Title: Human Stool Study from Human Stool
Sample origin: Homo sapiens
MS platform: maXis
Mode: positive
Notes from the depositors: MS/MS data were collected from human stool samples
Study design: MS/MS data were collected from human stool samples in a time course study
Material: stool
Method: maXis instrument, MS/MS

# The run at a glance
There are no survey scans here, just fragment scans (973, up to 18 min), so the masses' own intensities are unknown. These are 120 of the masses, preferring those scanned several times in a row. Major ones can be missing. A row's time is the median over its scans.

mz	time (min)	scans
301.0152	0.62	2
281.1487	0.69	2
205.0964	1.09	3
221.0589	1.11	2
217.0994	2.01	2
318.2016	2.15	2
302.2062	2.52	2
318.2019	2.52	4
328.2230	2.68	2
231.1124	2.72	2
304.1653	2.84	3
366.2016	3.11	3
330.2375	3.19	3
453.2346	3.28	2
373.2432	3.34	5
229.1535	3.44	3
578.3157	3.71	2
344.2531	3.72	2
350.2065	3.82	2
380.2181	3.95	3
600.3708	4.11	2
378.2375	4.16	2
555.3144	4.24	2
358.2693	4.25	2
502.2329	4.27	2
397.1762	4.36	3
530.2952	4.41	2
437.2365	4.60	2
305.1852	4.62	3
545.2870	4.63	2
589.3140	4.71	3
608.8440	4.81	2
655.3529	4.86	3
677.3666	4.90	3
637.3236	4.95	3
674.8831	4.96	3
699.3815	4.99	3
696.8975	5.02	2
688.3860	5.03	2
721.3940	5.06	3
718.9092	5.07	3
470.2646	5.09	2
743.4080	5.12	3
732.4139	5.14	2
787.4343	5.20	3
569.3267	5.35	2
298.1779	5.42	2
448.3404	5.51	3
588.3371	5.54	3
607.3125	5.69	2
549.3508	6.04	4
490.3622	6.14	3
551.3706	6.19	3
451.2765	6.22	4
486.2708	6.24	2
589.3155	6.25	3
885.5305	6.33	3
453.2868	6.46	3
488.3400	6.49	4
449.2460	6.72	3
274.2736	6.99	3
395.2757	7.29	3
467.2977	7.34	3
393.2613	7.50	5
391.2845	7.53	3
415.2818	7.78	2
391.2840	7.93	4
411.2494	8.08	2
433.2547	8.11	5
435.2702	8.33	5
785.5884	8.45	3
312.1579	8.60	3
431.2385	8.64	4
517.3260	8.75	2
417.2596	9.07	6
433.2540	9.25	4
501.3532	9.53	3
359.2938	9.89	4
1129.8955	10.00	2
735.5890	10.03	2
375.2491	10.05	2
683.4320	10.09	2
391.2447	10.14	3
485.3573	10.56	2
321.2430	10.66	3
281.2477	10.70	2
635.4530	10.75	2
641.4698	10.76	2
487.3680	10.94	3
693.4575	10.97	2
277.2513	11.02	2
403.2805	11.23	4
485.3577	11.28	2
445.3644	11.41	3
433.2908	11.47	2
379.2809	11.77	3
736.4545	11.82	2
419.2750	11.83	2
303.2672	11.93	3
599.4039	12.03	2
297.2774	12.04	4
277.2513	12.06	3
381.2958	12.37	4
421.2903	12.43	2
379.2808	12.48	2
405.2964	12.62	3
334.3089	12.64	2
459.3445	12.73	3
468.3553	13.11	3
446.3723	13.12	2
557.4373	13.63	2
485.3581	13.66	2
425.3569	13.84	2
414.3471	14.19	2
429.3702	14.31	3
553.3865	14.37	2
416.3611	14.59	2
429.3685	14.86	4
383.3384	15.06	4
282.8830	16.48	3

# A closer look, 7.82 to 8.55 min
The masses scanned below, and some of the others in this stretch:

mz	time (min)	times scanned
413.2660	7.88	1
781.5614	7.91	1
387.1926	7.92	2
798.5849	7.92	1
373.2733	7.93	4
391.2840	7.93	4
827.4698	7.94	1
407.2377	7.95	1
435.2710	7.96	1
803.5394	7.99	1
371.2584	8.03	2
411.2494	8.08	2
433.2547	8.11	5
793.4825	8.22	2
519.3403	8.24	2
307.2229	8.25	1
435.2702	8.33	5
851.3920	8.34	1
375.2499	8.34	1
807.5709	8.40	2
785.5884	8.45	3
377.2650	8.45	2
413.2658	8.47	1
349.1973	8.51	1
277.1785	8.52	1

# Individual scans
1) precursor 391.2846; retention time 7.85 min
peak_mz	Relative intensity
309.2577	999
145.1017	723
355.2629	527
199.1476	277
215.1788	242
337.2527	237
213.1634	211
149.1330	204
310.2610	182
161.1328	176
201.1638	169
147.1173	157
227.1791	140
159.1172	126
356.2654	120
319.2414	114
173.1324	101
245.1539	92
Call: [M+H]+ of 12-Ketolithocholic acid (C24H38O4); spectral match. CC(CCC(=O)O)C1CCC2C3CCC4CC(O)CCC4(C)C3CC(=O)C12C.
Assigned peaks:
- 145.1017 C11H13+
- 147.1173 C11H15+
- 149.1330 C11H17+
- 159.1172 C12H15+
- 161.1328 C12H17+
- 173.1324 C13H17+
- 199.1476 C15H19+
- 201.1638 C15H21+
- 213.1634 C16H21+
- 215.1788 C16H23+
- 227.1791 C17H23+
- 245.1539 C16H21O2+
- 309.2577 C23H33+
- 319.2414 C24H31+
- 337.2527 C24H33O+
- 355.2629 C24H35O2+

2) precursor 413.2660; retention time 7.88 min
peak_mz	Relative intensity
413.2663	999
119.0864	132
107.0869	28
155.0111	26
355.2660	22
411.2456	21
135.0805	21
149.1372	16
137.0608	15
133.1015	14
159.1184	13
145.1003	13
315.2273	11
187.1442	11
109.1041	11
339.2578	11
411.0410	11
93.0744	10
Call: Comes out with scan 1, and the two masses fit one molecule, C24H38O4, as [M+H]+ there and [M+Na]+ here. That would make the ion C24H38NaO4+.
Assigned peaks:
- 119.0864 C9H11+
- 133.1015 C10H13+
- 135.0805 C9H11O+
- 137.0608 C8H9O2+
- 145.1003 C11H13+
- 315.2273 C19H32NaO2+
- 355.2660 C24H35O2+
- 413.2663 precursor

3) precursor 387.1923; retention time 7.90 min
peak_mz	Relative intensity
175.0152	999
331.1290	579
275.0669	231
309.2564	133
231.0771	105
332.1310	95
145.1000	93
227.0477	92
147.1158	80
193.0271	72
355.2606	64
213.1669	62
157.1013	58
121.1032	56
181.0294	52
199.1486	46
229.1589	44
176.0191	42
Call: Best ion formula, uncertain: C19H32O6P+. (p = 0.66).
Assigned peaks:
- 145.1000 C11H13+
- 147.1158 C11H15+
- 157.1013 C12H13+
- 175.0152 C6H8O4P+
- 199.1486 C15H19+
- 227.0477 C10H12O4P+
- 229.1589 C16H21O+
- 231.0771 C10H16O4P+
- 275.0669 C11H16O6P+
- 331.1290 C15H24O6P+
Possible structures for C19H31O6P [M+H]+ (probability):
- CC(C)(C)c1ccc(OP2(=O)OCC(CO)(CO)CO2)c(C(C)(C)C)c1 (in silico), p=0.18
- not listed, p=0.82

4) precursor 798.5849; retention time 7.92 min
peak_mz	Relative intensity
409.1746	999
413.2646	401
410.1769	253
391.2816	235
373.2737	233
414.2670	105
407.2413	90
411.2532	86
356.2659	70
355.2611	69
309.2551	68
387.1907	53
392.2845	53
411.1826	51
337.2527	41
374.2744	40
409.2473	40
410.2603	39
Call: Appears at about the same time as scan 1, and the two masses fit one molecule, C24H38O4, as [M+H]+ there and [2M+NH4]+ here. That would make the ion C48H80NO8+.
Assigned peaks:
- 309.2551 C23H33+
- 337.2527 C24H33O+
- 355.2611 C24H35O2+
- 373.2737 C24H37O3+
- 391.2816 C24H39O4+
- 407.2413 C23H35O6+
- 411.2532 C26H35O4+

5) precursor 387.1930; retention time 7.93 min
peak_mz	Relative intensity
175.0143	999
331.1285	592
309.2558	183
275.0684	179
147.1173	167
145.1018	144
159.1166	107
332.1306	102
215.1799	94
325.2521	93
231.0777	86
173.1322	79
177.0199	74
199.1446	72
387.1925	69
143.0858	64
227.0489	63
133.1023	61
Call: Best ion formula, uncertain: C21H27N2O5+. A better scan would help confirm this. (p = 0.69).
Assigned peaks:
- 133.1023 C10H13+
- 143.0858 C11H11+
- 145.1018 C11H13+
- 147.1173 C11H15+
- 159.1166 C12H15+
- 173.1322 C13H17+
- 199.1446 C10H19N2O2+
- 215.1799 C16H23+
- 231.0777 C12H11N2O3+
- 275.0684 C13H11N2O5+
- 331.1285 C17H19N2O5+
- 387.1925 precursor

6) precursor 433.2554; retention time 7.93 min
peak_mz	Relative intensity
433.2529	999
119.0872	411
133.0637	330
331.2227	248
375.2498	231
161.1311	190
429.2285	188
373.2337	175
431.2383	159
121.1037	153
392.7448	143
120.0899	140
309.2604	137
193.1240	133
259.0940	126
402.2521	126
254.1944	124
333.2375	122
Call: Best ion formula, uncertain: C23H38NaO6+. A better scan would help confirm this.

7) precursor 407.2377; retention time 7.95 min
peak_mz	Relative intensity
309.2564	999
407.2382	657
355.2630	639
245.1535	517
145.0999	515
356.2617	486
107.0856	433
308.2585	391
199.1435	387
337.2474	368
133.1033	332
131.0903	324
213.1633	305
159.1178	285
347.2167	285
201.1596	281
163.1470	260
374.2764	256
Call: Losses from the precursor: C2H4O2 to 347.2167. Low-mass fragments fit 159.1178 C12H15+, 107.0856 C8H11+. Formula: undetermined. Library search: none.

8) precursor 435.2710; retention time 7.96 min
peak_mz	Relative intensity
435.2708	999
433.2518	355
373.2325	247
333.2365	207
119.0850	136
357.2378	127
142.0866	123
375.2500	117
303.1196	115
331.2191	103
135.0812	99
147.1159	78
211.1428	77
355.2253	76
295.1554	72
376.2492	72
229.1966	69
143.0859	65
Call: Losses from the precursor: C2H4O2 to 375.2500. Low-mass fragments fit 143.0859 C11H11+. Formula: undetermined. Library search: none.

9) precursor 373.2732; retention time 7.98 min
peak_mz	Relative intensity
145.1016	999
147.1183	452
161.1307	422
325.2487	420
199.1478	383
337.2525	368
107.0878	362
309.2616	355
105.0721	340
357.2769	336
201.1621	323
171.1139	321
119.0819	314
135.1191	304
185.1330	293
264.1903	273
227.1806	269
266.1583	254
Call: Appears at about the same time as scan 1, and together they fit one molecule, C24H38O4, as [M+H]+ there and [M+H-H2O]+ here. The ion is then C24H37O3+.

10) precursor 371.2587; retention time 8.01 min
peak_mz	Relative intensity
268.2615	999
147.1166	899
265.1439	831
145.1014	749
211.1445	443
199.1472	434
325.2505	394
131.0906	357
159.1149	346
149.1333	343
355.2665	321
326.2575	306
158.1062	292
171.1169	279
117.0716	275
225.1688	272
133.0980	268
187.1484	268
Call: Best ion formula, uncertain: C24H35O3+. Much of the strong signal is not assigned to this ion.

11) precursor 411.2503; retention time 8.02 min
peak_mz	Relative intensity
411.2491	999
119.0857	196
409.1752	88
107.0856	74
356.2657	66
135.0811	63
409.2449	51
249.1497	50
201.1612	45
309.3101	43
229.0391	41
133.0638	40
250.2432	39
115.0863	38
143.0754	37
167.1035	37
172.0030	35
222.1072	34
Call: Ion formula C24H36NaO4+; adduct and structure open. This ion alone may not settle the call.

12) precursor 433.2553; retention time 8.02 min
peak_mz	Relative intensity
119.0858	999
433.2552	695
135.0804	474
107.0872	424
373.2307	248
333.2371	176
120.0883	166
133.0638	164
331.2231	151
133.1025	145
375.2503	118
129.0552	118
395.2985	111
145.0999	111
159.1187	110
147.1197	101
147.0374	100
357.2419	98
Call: Likely formula C23H38O6 ([M+Na]+, ion C23H38NaO6+). A better scan would help confirm this. (p = 0.79).
Assigned peaks:
- 119.0858 C9H11+
- 129.0552 C6H9O3+
- 133.0638 C9H9O+
- 133.1025 C10H13+
- 135.0804 C9H11O+
- 331.2231 C19H32NaO3+
- 433.2552 precursor

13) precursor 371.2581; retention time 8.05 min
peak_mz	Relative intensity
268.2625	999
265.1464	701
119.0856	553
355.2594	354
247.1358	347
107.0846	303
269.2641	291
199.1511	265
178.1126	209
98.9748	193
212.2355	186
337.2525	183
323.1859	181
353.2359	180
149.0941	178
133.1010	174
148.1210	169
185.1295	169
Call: Ion formula C24H35O3+; adduct and structure open. A better scan would help confirm this. Much of the strong signal is not assigned to this ion.

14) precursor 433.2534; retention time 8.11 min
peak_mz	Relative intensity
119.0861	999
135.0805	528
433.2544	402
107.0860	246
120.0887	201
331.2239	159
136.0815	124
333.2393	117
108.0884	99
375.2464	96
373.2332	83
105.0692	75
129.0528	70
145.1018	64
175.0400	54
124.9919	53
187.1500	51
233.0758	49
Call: Likely formula C23H38O6 ([M+Na]+, ion C23H38NaO6+). (p = 0.81).
Assigned peaks:
- 105.0692 C8H9+
- 107.0860 C8H11+
- 119.0861 C9H11+
- 129.0528 C4H10NaO3+
- 135.0805 C9H11O+
- 145.1018 C11H13+
- 175.0400 C10H7O3+
- 331.2239 C19H32NaO3+
- 333.2393 C19H34NaO3+
- 373.2332 C21H34NaO4+
- 433.2544 precursor

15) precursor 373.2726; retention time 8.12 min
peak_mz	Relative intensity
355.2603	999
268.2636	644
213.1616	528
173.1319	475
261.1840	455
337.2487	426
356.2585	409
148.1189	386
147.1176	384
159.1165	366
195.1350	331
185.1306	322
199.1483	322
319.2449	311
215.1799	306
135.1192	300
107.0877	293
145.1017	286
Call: This mass peaks at the same time as that of scan 1, and together they fit one molecule, C24H38O4, as [M+H]+ there and [M+H-H2O]+ here. The ion is then C24H37O3+.

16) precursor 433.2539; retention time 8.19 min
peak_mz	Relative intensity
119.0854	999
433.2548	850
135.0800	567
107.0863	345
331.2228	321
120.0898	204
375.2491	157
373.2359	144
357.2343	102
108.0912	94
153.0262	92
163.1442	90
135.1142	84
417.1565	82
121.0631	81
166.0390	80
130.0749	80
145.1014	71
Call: Likely formula C23H38O6 ([M+Na]+, ion C23H38NaO6+). A better scan would help confirm this. (p = 0.79).
Assigned peaks:
- 107.0863 C8H11+
- 119.0854 C9H11+
- 121.0631 C6H10NaO+
- 135.0800 C9H11O+
- 145.1014 C11H13+
- 331.2228 C19H32NaO3+
- 373.2359 C21H34NaO4+
- 375.2491 C21H36NaO4+
- 433.2548 precursor

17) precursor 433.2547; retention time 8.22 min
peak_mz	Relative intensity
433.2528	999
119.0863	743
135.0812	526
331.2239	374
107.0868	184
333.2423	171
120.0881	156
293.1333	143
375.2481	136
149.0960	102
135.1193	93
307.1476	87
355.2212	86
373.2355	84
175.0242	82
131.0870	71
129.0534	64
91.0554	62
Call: Likely formula C23H38O6 ([M+Na]+, ion C23H38NaO6+). A better scan would help confirm this. (p = 0.79).
Assigned peaks:
- 91.0554 C7H7+
- 107.0868 C8H11+
- 119.0863 C9H11+
- 135.0812 C9H11O+
- 149.0960 C10H13O+
- 175.0242 C6H7O6+
- 331.2239 C19H32NaO3+
- 373.2355 C21H34NaO4+
- 375.2481 C21H36NaO4+
- 433.2528 precursor

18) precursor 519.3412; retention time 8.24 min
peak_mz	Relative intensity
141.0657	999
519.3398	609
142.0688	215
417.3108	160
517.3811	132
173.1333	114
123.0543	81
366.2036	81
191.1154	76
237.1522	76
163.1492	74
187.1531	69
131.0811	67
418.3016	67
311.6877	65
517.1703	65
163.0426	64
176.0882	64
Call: Low-mass fragments fit 173.1333 C13H17+, 163.1492 C12H19+, 131.0811 C5H11N2O2+. Formula: undetermined. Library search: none.

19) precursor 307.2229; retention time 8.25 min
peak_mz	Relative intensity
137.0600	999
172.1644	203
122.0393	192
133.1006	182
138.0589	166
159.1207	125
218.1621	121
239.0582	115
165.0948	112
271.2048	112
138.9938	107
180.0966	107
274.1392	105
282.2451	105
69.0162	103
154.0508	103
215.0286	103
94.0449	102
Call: Formula: undetermined. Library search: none.

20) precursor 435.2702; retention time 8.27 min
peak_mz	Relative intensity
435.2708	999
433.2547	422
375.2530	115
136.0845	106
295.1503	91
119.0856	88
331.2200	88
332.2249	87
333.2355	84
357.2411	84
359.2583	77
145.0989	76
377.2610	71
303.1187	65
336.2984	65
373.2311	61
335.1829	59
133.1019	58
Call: Best ion formula, uncertain: C23H40NaO6+.

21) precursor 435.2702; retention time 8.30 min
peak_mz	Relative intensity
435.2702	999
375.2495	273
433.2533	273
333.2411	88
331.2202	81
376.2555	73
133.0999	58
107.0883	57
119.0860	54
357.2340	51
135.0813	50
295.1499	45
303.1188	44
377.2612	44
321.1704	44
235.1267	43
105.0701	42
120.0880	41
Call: Best ion formula, uncertain: C23H40NaO6+.

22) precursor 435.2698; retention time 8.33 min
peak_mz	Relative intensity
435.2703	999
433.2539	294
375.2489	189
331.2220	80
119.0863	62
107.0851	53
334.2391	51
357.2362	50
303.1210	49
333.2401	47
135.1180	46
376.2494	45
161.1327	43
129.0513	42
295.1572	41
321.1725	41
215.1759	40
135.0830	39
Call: Best ion formula, uncertain: C23H40NaO6+. (p = 0.55).
Assigned peaks:
- 107.0851 C8H11+
- 119.0863 C9H11+
- 129.0513 C4H10NaO3+
- 135.1180 C10H15+
- 161.1327 C12H17+
- 331.2220 C19H32NaO3+
- 375.2489 C21H36NaO4+
- 435.2703 precursor

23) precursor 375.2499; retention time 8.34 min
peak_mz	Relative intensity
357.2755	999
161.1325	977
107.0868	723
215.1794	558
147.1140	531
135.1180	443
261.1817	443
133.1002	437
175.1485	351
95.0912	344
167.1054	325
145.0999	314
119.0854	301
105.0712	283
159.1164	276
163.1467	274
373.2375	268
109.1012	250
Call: Best ion formula, uncertain: C23H35O4+. (p = 0.78).
Assigned peaks:
- 105.0712 C8H9+
- 107.0868 C8H11+
- 109.1012 C8H13+
- 119.0854 C9H11+
- 133.1002 C10H13+
- 135.1180 C10H15+
- 145.0999 C11H13+
- 159.1164 C12H15+
- 161.1325 C12H17+
- 167.1054 C10H15O2+
- 175.1485 C13H19+
- 215.1794 C16H23+

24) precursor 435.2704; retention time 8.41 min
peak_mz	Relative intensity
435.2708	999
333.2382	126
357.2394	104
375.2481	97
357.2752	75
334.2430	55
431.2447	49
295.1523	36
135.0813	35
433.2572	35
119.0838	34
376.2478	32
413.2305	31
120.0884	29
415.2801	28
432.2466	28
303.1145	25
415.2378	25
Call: Best ion formula, uncertain: C23H40NaO6+. (p = 0.53).
Assigned peaks:
- 135.0813 C9H11O+
- 333.2382 C19H34NaO3+
- 357.2752 C22H38NaO2+
- 375.2481 C21H36NaO4+
- 435.2708 precursor

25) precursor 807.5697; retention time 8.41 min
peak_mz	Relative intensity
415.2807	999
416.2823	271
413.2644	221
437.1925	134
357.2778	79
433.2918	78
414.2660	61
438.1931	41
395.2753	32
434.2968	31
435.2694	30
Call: Ion formula C48H80NaO8+; adduct and structure open. A better scan would help confirm this. (p = 0.98).
Assigned peaks:
- 413.2644 C24H38NaO4+
- 415.2807 C24H40NaO4+

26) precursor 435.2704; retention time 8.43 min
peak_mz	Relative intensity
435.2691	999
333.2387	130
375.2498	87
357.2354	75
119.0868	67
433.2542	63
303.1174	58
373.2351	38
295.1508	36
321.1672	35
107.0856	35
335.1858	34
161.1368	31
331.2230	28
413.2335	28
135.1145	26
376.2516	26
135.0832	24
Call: Best ion formula, uncertain: C23H40NaO6+. A better scan would help confirm this. (p = 0.76).
Assigned peaks:
- 107.0856 C8H11+
- 119.0868 C9H11+
- 295.1508 C14H24NaO5+
- 321.1672 C16H26NaO5+
- 331.2230 C19H32NaO3+
- 333.2387 C19H34NaO3+
- 335.1858 C17H28NaO5+
- 375.2498 C21H36NaO4+
- 435.2691 precursor

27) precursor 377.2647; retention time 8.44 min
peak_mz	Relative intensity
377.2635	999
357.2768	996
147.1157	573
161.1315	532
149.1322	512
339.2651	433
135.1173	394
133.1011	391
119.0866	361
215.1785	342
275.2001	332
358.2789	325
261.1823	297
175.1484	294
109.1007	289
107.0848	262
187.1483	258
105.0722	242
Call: Low-mass fragments fit 135.1173 C10H15+, 133.1011 C10H13+, 119.0866 C9H11+. Formula: undetermined. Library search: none.

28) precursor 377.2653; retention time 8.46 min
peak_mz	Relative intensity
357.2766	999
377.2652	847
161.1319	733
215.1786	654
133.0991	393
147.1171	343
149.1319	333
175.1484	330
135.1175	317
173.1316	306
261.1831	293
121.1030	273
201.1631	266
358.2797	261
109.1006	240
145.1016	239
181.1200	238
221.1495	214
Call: Best ion formula, uncertain: C23H37O4+. (p = 0.79).
Assigned peaks:
- 109.1006 C8H13+
- 135.1175 C10H15+
- 145.1016 C11H13+
- 147.1171 C11H15+
- 149.1319 C11H17+
- 161.1319 C12H17+
- 173.1316 C13H17+
- 175.1484 C13H19+
- 201.1631 C15H21+
- 215.1786 C16H23+
- 261.1831 C17H25O2+
- 377.2652 precursor

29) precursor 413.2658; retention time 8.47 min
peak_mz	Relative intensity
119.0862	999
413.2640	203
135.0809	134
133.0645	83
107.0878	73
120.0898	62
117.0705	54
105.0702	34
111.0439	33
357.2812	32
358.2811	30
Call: Likely formula C24H38O4 ([M+Na]+, ion C24H38NaO4+). (p = 0.74).
Assigned peaks:
- 117.0705 C9H9+
- 119.0862 C9H11+
- 133.0645 C9H9O+
- 135.0809 C9H11O+
Possible structures for C24H38O4 [M+Na]+ (probability):
- CC(CCC(=O)O)C1CCC2C3CC(=O)C4CC(O)CCC4(C)C3CCC12C, p=0.25
- 7alpha-hydroxy-3-oxo-5beta-cholan-24-oate, CC(CCC(=O)O)C1CCC2C3C(O)CC4CC(=O)CCC4(C)C3CCC12C, p=0.14
- 12alpha-hydroxy-3-oxo-5beta-cholan-24-oate, CC(CCC(=O)O)C1CCC2C3CCC4CC(=O)CCC4(C)C3CC(O)C12C, p=0.14
- not listed, p=0.47

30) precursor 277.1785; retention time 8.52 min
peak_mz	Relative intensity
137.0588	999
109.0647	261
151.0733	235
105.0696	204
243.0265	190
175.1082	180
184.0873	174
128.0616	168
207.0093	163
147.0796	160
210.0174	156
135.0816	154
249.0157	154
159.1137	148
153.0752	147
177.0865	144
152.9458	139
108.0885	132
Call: Likely formula C17H24O3 ([M+H]+, ion C17H25O3+). Much of the strong signal is not assigned to this ion.

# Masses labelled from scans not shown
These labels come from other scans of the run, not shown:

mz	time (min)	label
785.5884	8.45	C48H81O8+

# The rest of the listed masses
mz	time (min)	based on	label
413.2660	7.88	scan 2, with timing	probably [M+Na]+ of the molecule that gives 391.2840 (putatively 12-Ketolithocholic acid)
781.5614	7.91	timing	probably [2M+H]+ of the molecule that gives 391.2840 (putatively 12-Ketolithocholic acid)
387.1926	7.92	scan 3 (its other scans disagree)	tentatively C19H32O6P+
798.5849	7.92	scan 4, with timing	probably [2M+NH4]+ of the molecule that gives 391.2840 (putatively 12-Ketolithocholic acid)
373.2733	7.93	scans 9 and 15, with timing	probably [M+H-H2O]+ of the molecule that gives 391.2840 (putatively 12-Ketolithocholic acid)
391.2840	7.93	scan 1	putatively 12-Ketolithocholic acid, C24H38O4 [M+H]+
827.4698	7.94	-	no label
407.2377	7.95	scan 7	no label
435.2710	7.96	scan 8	no label
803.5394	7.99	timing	probably [2M+Na]+ of the molecule that gives 391.2840 (putatively 12-Ketolithocholic acid)
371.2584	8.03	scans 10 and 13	tentatively C24H35O3+ (the spectrum may be mixed)
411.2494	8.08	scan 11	probably C24H36NaO4+
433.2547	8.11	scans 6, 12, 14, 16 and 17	probably C23H38O6 [M+Na]+
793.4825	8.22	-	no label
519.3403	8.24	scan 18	no label
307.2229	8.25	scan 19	no label
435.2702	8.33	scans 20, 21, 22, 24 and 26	tentatively C23H40NaO6+
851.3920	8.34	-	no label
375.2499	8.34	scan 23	tentatively C23H35O4+
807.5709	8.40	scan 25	probably C48H80NaO8+
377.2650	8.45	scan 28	tentatively C23H37O4+
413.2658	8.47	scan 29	probably C24H38O4 [M+Na]+
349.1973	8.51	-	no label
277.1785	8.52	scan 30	probably C17H24O3 [M+H]+ (the spectrum may be mixed)

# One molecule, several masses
- At 7.93 min, 6 masses probably come from one molecule, putatively 12-Ketolithocholic acid (C24H38O4): 391.2840 [M+H]+, 413.2660 [M+Na]+, 373.2733 [M+H-H2O]+, 781.5614 [2M+H]+, 803.5394 [2M+Na]+ and 798.5849 [2M+NH4]+.